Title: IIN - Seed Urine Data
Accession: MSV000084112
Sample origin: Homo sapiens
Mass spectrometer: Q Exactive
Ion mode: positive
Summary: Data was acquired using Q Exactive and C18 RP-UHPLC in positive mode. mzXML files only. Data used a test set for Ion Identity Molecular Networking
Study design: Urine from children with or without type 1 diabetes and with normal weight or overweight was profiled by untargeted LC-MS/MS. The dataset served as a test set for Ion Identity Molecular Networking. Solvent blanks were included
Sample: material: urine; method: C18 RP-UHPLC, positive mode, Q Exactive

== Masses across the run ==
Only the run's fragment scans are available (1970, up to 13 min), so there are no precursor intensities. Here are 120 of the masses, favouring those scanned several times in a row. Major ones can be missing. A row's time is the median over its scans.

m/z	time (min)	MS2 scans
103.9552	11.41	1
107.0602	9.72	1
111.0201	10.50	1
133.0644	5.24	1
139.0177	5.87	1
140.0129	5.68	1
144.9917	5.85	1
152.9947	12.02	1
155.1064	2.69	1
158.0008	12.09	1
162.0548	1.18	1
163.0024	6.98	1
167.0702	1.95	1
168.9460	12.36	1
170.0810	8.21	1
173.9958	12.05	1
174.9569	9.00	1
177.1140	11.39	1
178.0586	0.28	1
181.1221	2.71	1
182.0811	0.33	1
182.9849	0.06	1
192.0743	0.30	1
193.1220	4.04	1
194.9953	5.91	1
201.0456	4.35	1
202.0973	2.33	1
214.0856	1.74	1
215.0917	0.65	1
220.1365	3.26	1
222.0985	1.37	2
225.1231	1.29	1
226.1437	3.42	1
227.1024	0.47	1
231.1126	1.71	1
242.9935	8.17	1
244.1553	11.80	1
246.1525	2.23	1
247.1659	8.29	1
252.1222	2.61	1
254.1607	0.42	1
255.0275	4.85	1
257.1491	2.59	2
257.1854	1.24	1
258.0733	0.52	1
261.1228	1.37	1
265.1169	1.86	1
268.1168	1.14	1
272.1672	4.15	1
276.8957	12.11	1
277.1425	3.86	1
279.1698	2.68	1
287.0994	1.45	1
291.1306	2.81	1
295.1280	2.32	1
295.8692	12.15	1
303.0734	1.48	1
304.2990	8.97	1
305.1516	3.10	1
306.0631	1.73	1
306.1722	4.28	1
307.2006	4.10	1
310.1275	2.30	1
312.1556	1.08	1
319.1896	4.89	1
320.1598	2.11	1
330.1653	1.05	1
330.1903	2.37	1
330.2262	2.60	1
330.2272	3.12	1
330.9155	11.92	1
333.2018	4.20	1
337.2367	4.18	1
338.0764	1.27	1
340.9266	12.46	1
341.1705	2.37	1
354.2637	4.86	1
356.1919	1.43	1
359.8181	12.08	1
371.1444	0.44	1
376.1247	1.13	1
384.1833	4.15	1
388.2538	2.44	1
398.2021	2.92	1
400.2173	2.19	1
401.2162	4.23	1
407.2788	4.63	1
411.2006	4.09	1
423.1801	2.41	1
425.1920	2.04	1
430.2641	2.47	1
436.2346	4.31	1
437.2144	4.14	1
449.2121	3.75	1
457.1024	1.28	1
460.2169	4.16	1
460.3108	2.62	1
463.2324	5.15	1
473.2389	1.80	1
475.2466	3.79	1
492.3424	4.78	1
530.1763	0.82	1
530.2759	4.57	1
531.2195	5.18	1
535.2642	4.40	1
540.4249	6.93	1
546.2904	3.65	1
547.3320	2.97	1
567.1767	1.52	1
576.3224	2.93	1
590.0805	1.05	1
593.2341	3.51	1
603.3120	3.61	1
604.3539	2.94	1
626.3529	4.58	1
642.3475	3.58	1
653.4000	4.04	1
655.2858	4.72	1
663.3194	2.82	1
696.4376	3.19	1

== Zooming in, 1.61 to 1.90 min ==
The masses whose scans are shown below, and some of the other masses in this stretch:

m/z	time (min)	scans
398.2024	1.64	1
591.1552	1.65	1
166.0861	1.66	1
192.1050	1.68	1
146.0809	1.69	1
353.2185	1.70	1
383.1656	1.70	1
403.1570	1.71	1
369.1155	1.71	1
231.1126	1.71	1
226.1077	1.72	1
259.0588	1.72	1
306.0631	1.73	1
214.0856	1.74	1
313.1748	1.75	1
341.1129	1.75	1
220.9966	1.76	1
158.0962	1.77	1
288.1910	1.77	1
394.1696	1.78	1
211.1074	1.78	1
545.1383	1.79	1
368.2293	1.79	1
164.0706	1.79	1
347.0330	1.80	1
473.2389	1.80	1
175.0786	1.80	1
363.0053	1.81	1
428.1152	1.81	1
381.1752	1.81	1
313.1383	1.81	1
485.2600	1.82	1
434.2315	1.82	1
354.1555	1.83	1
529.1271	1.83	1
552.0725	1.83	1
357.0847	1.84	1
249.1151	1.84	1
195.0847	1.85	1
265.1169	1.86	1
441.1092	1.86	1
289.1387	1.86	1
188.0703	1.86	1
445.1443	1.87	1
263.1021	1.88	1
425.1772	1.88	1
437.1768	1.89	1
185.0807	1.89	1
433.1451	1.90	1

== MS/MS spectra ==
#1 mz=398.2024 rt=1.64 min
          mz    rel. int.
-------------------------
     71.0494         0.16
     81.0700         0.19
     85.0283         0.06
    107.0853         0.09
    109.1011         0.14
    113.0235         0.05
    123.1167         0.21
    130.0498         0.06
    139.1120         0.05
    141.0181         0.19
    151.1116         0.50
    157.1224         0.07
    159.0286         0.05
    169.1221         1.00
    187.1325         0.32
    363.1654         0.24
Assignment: Likely formula C16H28O10 ([M+NH4]+, ion C16H32NO10+). (p = 0.98).
Peak assignments: m/z 71.0494 C4H7O+; m/z 81.0700 C6H9+; m/z 85.0283 C4H5O2+; m/z 107.0853 C8H11+; m/z 109.1011 C8H13+; m/z 113.0235 C5H5O3+; m/z 123.1167 C9H15+; m/z 139.1120 C9H15O+; m/z 141.0181 C6H5O4+; m/z 151.1116 C10H15O+; m/z 157.1224 C9H17O2+; m/z 159.0286 C6H7O5+; m/z 169.1221 C10H17O2+; m/z 187.1325 C10H19O3+; m/z 363.1654 C16H27O9+ (loss of H2O + NH3)

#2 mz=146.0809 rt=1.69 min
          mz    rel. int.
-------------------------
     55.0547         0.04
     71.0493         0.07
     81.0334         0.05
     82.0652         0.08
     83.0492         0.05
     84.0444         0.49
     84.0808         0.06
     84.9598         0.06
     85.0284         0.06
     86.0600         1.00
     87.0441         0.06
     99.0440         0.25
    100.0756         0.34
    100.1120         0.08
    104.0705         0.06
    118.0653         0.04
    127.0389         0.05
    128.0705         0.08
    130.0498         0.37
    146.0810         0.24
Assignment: Likely 4-acetamidobutanoate, CC(=O)NCCCC(=O)O (C6H11NO3, [M+H]+). (p = 0.78). Class: Carboxylic acids and derivatives.
Peak assignments: m/z 55.0547 C4H7+ (loss of C2H5NO3); m/z 71.0493 C4H7O+ (loss of C2H5NO2); m/z 81.0334 C5H5O+; m/z 82.0652 C5H8N+ (loss of CH2O2 + H2O); m/z 83.0492 C5H7O+ (loss of CH5NO2); m/z 84.0444 C4H6NO+ (loss of C2H6O2); m/z 84.0808 C5H10N+ (loss of CH2O3); m/z 85.0284 C4H5O2+ (loss of C2H7NO); m/z 86.0600 C4H8NO+ from *CCNC(C)=O; m/z 87.0441 C4H7O2+ from *CCCC(=O)O; m/z 99.0440 C5H7O2+ (loss of CH5NO); m/z 100.0756 C5H10NO+ (loss of CH2O2); m/z 104.0705 C4H10NO2+ (loss of C2H2O); m/z 128.0705 C6H10NO2+ (loss of H2O); m/z 130.0498 C5H8NO3+ (loss of CH4); m/z 146.0810 precursor
Structure candidates for C6H11NO3 [M+H]+, most likely first: 4-acetamidobutanoate, CC(=O)NCCCC(=O)O: 0.78; not listed: 0.22

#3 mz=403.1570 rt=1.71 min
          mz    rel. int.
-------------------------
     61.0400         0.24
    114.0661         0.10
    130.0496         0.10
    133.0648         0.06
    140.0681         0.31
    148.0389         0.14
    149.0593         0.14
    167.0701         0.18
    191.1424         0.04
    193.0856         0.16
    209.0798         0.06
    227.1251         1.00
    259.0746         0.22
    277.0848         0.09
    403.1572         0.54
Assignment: Elutes with scan 1, and together they fit one molecule, C16H28O10, as [M+NH4]+ there and [M+Na]+ here. That would make the ion C16H28NaO10+.
Peak assignments: m/z 133.0648 C9H9O+; m/z 149.0593 C9H9O2+; m/z 167.0701 C9H11O3+; m/z 191.1424 C13H19O+; m/z 193.0856 C11H13O3+; m/z 209.0798 C11H13O4+; m/z 227.1251 C10H20NaO4+; m/z 403.1572 precursor

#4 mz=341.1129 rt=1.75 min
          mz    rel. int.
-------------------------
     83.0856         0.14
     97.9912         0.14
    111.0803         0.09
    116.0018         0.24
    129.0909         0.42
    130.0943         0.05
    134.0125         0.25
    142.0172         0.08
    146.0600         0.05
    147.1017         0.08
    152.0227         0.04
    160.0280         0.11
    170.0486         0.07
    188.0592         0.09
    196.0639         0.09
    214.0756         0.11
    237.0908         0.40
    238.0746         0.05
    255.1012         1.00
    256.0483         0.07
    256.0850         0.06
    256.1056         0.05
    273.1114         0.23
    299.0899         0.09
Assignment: Likely metal adduct ion. (p = 0.54)

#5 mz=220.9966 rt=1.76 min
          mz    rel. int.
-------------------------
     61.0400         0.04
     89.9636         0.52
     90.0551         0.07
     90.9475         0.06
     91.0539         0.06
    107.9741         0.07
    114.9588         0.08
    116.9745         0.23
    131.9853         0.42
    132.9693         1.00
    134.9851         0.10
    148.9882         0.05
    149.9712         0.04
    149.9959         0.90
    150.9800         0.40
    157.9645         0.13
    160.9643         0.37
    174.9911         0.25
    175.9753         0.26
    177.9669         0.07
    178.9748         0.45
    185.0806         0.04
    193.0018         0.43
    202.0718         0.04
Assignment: Likely inorganic or metal-containing ion. (p = 0.80)

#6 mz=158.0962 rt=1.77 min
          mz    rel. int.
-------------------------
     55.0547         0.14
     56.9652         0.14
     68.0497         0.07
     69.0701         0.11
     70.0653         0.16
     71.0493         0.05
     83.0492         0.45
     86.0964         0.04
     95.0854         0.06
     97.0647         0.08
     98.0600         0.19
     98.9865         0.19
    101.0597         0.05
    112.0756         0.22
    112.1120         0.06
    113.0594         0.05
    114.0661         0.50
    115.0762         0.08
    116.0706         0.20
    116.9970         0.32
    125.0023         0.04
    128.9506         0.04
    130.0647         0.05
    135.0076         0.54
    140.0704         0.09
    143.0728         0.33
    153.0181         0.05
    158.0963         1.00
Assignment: The ion is C11H12N+. May be an in-source fragment. Some main peaks are unassigned, so the spectrum may be mixed.

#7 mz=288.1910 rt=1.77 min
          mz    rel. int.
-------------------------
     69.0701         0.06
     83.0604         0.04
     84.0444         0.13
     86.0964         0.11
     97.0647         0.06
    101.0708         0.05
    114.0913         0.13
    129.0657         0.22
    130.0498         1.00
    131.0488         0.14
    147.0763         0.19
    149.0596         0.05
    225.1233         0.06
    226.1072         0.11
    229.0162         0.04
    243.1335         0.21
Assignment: Probably FA 8:1 amide of glutamine, C13H22N2O4, as [M+NH4]+. (p = 0.80).
Peak assignments: m/z 69.0701 C5H9+; m/z 83.0604 C4H7N2+; m/z 84.0444 C4H6NO+; m/z 86.0964 C5H12N+; m/z 97.0647 C6H9O+; m/z 101.0708 C4H9N2O+; m/z 114.0913 C6H12NO+; m/z 129.0657 C5H9N2O2+; m/z 130.0498 C5H8NO3+; m/z 131.0488 C9H7O+; m/z 147.0763 C5H11N2O3+; m/z 149.0596 C9H9O2+; m/z 225.1233 C11H17N2O3+; m/z 243.1335 C11H19N2O4+ (loss of C2H7N)

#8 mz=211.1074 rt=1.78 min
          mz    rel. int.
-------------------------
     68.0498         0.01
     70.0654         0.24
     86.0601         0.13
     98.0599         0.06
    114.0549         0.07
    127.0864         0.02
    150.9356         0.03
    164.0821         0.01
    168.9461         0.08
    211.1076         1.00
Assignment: [M+H]+ of C10H14N2O3; a weak lead is Cyclic-Pro-hyp, O=C1C2CC(O)CN2C(=O)C2CCCN12 or something close to it. (p = 0.60). Class: Carboxylic acids and derivatives.
Peak assignments: m/z 68.0498 C4H6N+; m/z 70.0654 C4H8N+; m/z 86.0601 C4H8NO+; m/z 98.0599 C5H8NO+; m/z 114.0549 C5H8NO2+ (loss of C5H7NO); m/z 127.0864 C6H11N2O+ (loss of C4H4O2); m/z 211.1076 precursor

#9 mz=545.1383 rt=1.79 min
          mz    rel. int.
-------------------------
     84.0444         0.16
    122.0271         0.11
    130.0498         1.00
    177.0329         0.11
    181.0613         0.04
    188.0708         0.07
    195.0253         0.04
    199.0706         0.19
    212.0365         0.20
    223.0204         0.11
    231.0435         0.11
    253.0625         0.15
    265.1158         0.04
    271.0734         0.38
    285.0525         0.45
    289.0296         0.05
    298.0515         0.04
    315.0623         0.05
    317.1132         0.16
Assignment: Likely formula C21H28N4O9S2 ([M+H]+, ion C21H29N4O9S2+). (p = 0.83). Class: Carboxylic acids and derivatives. This scan alone may not settle the call.
Peak assignments: m/z 84.0444 C4H6NO+; m/z 122.0271 C3H8NO2S+; m/z 130.0498 C5H8NO3+; m/z 181.0613 C8H9N2O3+; m/z 188.0708 C11H10NO2+; m/z 199.0706 C8H11N2O4+; m/z 265.1158 C9H21N4OS2+; m/z 271.0734 C17H9N3O+•; m/z 289.0296 C9H9N2O9+; m/z 315.0623 C16H15N2OS2+
Structure candidates for C21H28N4O9S2 [M+H]+, most likely first: NC(CSSCC(NC(=O)CCC(NC(=O)Cc1ccccc1)C(=O)O)C(=O)NCC(=O)O)C(=O)O (in silico): 0.16; not listed: 0.84

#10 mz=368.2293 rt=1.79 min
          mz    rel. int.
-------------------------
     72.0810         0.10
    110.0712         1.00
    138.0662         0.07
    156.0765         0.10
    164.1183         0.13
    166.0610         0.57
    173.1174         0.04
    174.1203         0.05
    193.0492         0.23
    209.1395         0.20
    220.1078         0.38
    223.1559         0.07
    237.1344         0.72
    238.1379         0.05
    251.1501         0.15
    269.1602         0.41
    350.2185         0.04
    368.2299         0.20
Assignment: [M+H]+ of C17H29N5O4; a weak lead is CC(C)CC(NC(=O)C(Cc1cnc[nH]1)NC(=O)C(N)C(C)C)C(=O)O or something close to it. (p = 0.52). Class: Polypeptides.
Peak assignments: m/z 72.0810 C4H10N+; m/z 110.0712 C5H8N3+; m/z 138.0662 C6H8N3O+; m/z 156.0765 C6H10N3O2+; m/z 164.1183 C9H14N3+; m/z 166.0610 C7H8N3O2+; m/z 173.1174 C9H17O3+; m/z 193.0492 C10H9O4+; m/z 209.1395 C10H17N4O+; m/z 220.1078 C11H14N3O2+; m/z 223.1559 C11H19N4O+; m/z 237.1344 C11H17N4O2+; m/z 251.1501 C12H19N4O2+; m/z 269.1602 C12H21N4O3+ (loss of C5H9NO); m/z 350.2185 C17H28N5O3+ (loss of H2O); m/z 368.2299 precursor
Structure candidates for C17H29N5O4 [M+H]+, most likely first: CCC(C)C(NC(=O)C(Cc1cnc[nH]1)NC(=O)C(N)C(C)C)C(=O)O: 0.12; CC(C)CC(NC(=O)C(Cc1cnc[nH]1)NC(=O)C(N)C(C)C)C(=O)O: 0.12; not listed: 0.76

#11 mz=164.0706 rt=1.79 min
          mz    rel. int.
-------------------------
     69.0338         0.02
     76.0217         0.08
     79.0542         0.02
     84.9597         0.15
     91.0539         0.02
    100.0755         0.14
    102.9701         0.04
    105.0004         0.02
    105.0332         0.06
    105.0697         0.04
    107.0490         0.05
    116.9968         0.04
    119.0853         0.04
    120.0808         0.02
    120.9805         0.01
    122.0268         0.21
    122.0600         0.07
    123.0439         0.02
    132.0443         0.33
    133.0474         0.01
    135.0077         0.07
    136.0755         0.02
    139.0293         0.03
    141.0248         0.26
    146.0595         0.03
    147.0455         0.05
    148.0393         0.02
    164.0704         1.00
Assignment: Best ion formula, uncertain: C9H10NO2+.

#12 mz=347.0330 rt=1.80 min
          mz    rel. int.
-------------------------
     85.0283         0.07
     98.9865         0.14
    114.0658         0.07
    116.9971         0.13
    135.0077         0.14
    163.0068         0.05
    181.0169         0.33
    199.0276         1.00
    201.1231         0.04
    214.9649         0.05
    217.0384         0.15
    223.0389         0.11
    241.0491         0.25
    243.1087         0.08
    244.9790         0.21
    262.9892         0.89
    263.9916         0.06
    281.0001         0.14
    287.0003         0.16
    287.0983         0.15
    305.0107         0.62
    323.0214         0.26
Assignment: By mass alone: 114.0658 C4H8N3O+, 85.0283 C4H5O2+.

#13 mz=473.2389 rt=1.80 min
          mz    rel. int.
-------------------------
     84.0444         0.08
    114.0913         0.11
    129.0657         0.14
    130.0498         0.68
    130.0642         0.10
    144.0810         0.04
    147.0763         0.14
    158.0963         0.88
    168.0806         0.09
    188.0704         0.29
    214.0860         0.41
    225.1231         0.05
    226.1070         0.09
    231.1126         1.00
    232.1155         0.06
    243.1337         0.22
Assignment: Best ion formula, uncertain: C24H33N4O6+. (p = 0.69).
Peak assignments: m/z 84.0444 C4H6NO+; m/z 114.0913 C6H12NO+; m/z 129.0657 C5H9N2O2+; m/z 130.0498 C5H8NO3+; m/z 130.0642 C9H8N+; m/z 144.0810 C10H10N+; m/z 147.0763 C5H11N2O3+; m/z 158.0963 C11H12N+; m/z 168.0806 C12H10N+; m/z 188.0704 C11H10NO2+; m/z 214.0860 C13H12NO2+; m/z 225.1231 C11H17N2O3+; m/z 226.1070 C11H16NO4+; m/z 231.1126 C13H15N2O2+; m/z 243.1337 C11H19N2O4+

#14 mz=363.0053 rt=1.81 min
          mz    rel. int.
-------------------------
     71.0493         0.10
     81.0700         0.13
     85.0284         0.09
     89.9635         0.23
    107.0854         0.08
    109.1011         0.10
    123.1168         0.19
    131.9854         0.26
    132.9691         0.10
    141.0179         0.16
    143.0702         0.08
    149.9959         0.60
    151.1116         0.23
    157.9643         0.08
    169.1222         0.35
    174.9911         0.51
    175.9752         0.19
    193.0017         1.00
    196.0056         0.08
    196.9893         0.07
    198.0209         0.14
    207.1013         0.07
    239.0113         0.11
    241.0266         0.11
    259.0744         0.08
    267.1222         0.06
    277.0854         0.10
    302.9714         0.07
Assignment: By mass alone: 151.1116 C10H15O+, 143.0702 C7H11O3+, 123.1168 C9H15+, 109.1011 C8H13+, 107.0854 C8H11+, 85.0284 C4H5O2+, 81.0700 C6H9+, 71.0493 C4H7O+.

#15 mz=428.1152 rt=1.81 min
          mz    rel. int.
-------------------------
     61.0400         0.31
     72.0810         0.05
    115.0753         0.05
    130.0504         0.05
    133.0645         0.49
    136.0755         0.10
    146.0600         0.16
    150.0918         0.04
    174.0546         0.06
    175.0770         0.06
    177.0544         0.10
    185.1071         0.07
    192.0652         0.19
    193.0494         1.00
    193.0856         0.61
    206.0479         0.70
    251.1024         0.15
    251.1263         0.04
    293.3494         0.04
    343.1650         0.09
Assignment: Best ion formula, uncertain: C16H23NNaO11+. Another ion of the same compound would help confirm this. (p = 0.63).
Peak assignments: m/z 72.0810 C4H10N+; m/z 115.0753 C6H11O2+; m/z 130.0504 C5H8NO3+; m/z 133.0645 C9H9O+; m/z 136.0755 C8H10NO+; m/z 146.0600 C9H8NO+; m/z 150.0918 C9H12NO+; m/z 174.0546 C10H8NO2+; m/z 177.0544 C10H9O3+; m/z 192.0652 C10H10NO3+; m/z 193.0494 C10H9O4+; m/z 193.0856 C11H13O3+

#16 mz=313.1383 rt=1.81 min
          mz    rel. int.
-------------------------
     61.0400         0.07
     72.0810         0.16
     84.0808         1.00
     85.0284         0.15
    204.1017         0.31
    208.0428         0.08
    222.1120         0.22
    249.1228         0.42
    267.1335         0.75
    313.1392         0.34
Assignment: Best ion formula, uncertain: C14H21N2O6+. This scan alone may not settle the call. (p = 0.70).
Peak assignments: m/z 72.0810 C4H10N+; m/z 84.0808 C5H10N+; m/z 85.0284 C4H5O2+; m/z 204.1017 C12H14NO2+; m/z 222.1120 C12H16NO3+ (loss of C2H5NO3); m/z 249.1228 C13H17N2O3+ (loss of CH2O2 + H2O); m/z 267.1335 C13H19N2O4+ (loss of CH2O2); m/z 313.1392 precursor

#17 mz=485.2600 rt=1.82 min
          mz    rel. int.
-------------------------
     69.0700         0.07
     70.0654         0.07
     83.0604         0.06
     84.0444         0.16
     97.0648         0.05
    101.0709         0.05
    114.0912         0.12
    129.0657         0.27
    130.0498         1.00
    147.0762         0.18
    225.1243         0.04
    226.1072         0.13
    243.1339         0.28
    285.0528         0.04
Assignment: Best ion formula, uncertain: C22H37N4O8+. (p = 0.83). Class: Carboxylic acids and derivatives.
Peak assignments: m/z 69.0700 C5H9+; m/z 70.0654 C4H8N+; m/z 83.0604 C4H7N2+; m/z 84.0444 C4H6NO+; m/z 97.0648 C6H9O+; m/z 101.0709 C4H9N2O+; m/z 114.0912 C6H12NO+; m/z 129.0657 C5H9N2O2+; m/z 130.0498 C5H8NO3+; m/z 147.0762 C5H11N2O3+; m/z 226.1072 C11H16NO4+; m/z 243.1339 C11H19N2O4+

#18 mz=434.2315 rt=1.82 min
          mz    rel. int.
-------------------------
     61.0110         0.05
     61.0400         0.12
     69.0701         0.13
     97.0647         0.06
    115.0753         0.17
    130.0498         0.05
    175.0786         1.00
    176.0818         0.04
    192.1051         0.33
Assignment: By mass alone: 115.0753 C6H11O2+, 97.0647 C6H9O+, 69.0701 C5H9+. Tentative formulas, best first: C19H36N3O6S+ 0.18.

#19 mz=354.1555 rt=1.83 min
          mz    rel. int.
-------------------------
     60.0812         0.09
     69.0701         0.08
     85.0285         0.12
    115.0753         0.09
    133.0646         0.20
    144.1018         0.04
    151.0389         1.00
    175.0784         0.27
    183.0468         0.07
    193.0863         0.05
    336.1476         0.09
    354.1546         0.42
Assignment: Best ion formula, uncertain: C17H24NO7+. This scan alone may not settle the call. (p = 0.87).
Peak assignments: m/z 60.0812 C3H10N+; m/z 69.0701 C5H9+; m/z 85.0285 C4H5O2+; m/z 115.0753 C6H11O2+; m/z 133.0646 C9H9O+; m/z 144.1018 C7H14NO2+; m/z 151.0389 C8H7O3+; m/z 193.0863 C11H13O3+; m/z 354.1546 precursor

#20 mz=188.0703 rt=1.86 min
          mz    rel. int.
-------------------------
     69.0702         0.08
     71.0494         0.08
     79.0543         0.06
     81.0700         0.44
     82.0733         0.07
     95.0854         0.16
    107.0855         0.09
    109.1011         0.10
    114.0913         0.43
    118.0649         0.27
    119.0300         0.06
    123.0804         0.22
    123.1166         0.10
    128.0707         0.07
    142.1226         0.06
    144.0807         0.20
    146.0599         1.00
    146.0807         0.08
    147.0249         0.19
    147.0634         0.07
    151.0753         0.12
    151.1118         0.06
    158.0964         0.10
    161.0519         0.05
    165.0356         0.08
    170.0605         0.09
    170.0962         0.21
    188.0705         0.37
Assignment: The ion is C11H10NO2+. May be an in-source fragment.

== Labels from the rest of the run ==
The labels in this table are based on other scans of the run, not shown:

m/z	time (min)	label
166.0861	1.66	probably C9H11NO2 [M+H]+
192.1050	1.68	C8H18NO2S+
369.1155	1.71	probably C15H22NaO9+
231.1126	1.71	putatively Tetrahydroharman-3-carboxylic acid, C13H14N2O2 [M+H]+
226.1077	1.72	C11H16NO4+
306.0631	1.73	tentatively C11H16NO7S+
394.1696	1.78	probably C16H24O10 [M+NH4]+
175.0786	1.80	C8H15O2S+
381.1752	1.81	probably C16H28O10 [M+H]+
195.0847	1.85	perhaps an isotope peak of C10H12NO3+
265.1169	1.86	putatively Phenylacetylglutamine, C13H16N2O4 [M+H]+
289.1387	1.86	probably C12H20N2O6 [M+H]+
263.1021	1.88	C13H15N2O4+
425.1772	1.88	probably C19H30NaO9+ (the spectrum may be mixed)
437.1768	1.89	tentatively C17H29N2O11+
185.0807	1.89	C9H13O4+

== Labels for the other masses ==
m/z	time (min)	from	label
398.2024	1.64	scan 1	probably C16H28O10 [M+NH4]+
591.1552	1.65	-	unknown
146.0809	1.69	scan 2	likely 4-acetamidobutanoate, C6H11NO3 [M+H]+
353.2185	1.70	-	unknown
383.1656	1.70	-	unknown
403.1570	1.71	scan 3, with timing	probably [M+Na]+ of the molecule that gives 398.2024 (C16H28O10)
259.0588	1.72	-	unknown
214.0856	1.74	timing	probably [M+H-NH3]+ of the molecule that gives 231.1126 (putatively Tetrahydroharman-3-carboxylic acid)
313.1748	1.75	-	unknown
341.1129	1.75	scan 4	probably a metal adduct ion
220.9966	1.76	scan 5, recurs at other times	probably an inorganic or metal-containing ion (perhaps background, or a peak's tail)
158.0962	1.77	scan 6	probably C11H12N+ (the spectrum may be mixed)
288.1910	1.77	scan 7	likely FA 8:1 amide of glutamine, C13H22N2O4 [M+NH4]+
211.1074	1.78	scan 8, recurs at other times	tentatively Cyclic-Pro-hyp or an isomer, C10H14N2O3 [M+H]+ (perhaps background, or a peak's tail)
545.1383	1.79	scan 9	probably C21H28N4O9S2 [M+H]+
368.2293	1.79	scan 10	tentatively CC(C)CC(NC(=O)C(Cc1cnc[nH]1)NC(=O)C(N)C(C)C)C(=O)O or an isomer, C17H29N5O4 [M+H]+
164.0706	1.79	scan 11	tentatively C9H10NO2+
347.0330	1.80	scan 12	unknown
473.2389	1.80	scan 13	tentatively C24H33N4O6+
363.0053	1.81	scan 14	unknown
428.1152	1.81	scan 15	tentatively C16H23NNaO11+
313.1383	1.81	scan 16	tentatively C14H21N2O6+
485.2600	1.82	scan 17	tentatively C22H37N4O8+
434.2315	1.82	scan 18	unknown
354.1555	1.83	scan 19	tentatively C17H24NO7+
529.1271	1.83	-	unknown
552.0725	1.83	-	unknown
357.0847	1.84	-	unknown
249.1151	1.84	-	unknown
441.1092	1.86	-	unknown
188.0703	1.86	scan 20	probably C11H10NO2+
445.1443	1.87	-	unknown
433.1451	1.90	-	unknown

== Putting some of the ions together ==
- At 1.64 min, 2 masses probably come from one molecule, C16H28O10: 398.2024 [M+NH4]+ and 403.1570 [M+Na]+.
- At 1.71 min, 2 masses probably come from one molecule, putatively Tetrahydroharman-3-carboxylic acid (C13H14N2O2): 231.1126 [M+H]+ and 214.0856 [M+H-NH3]+.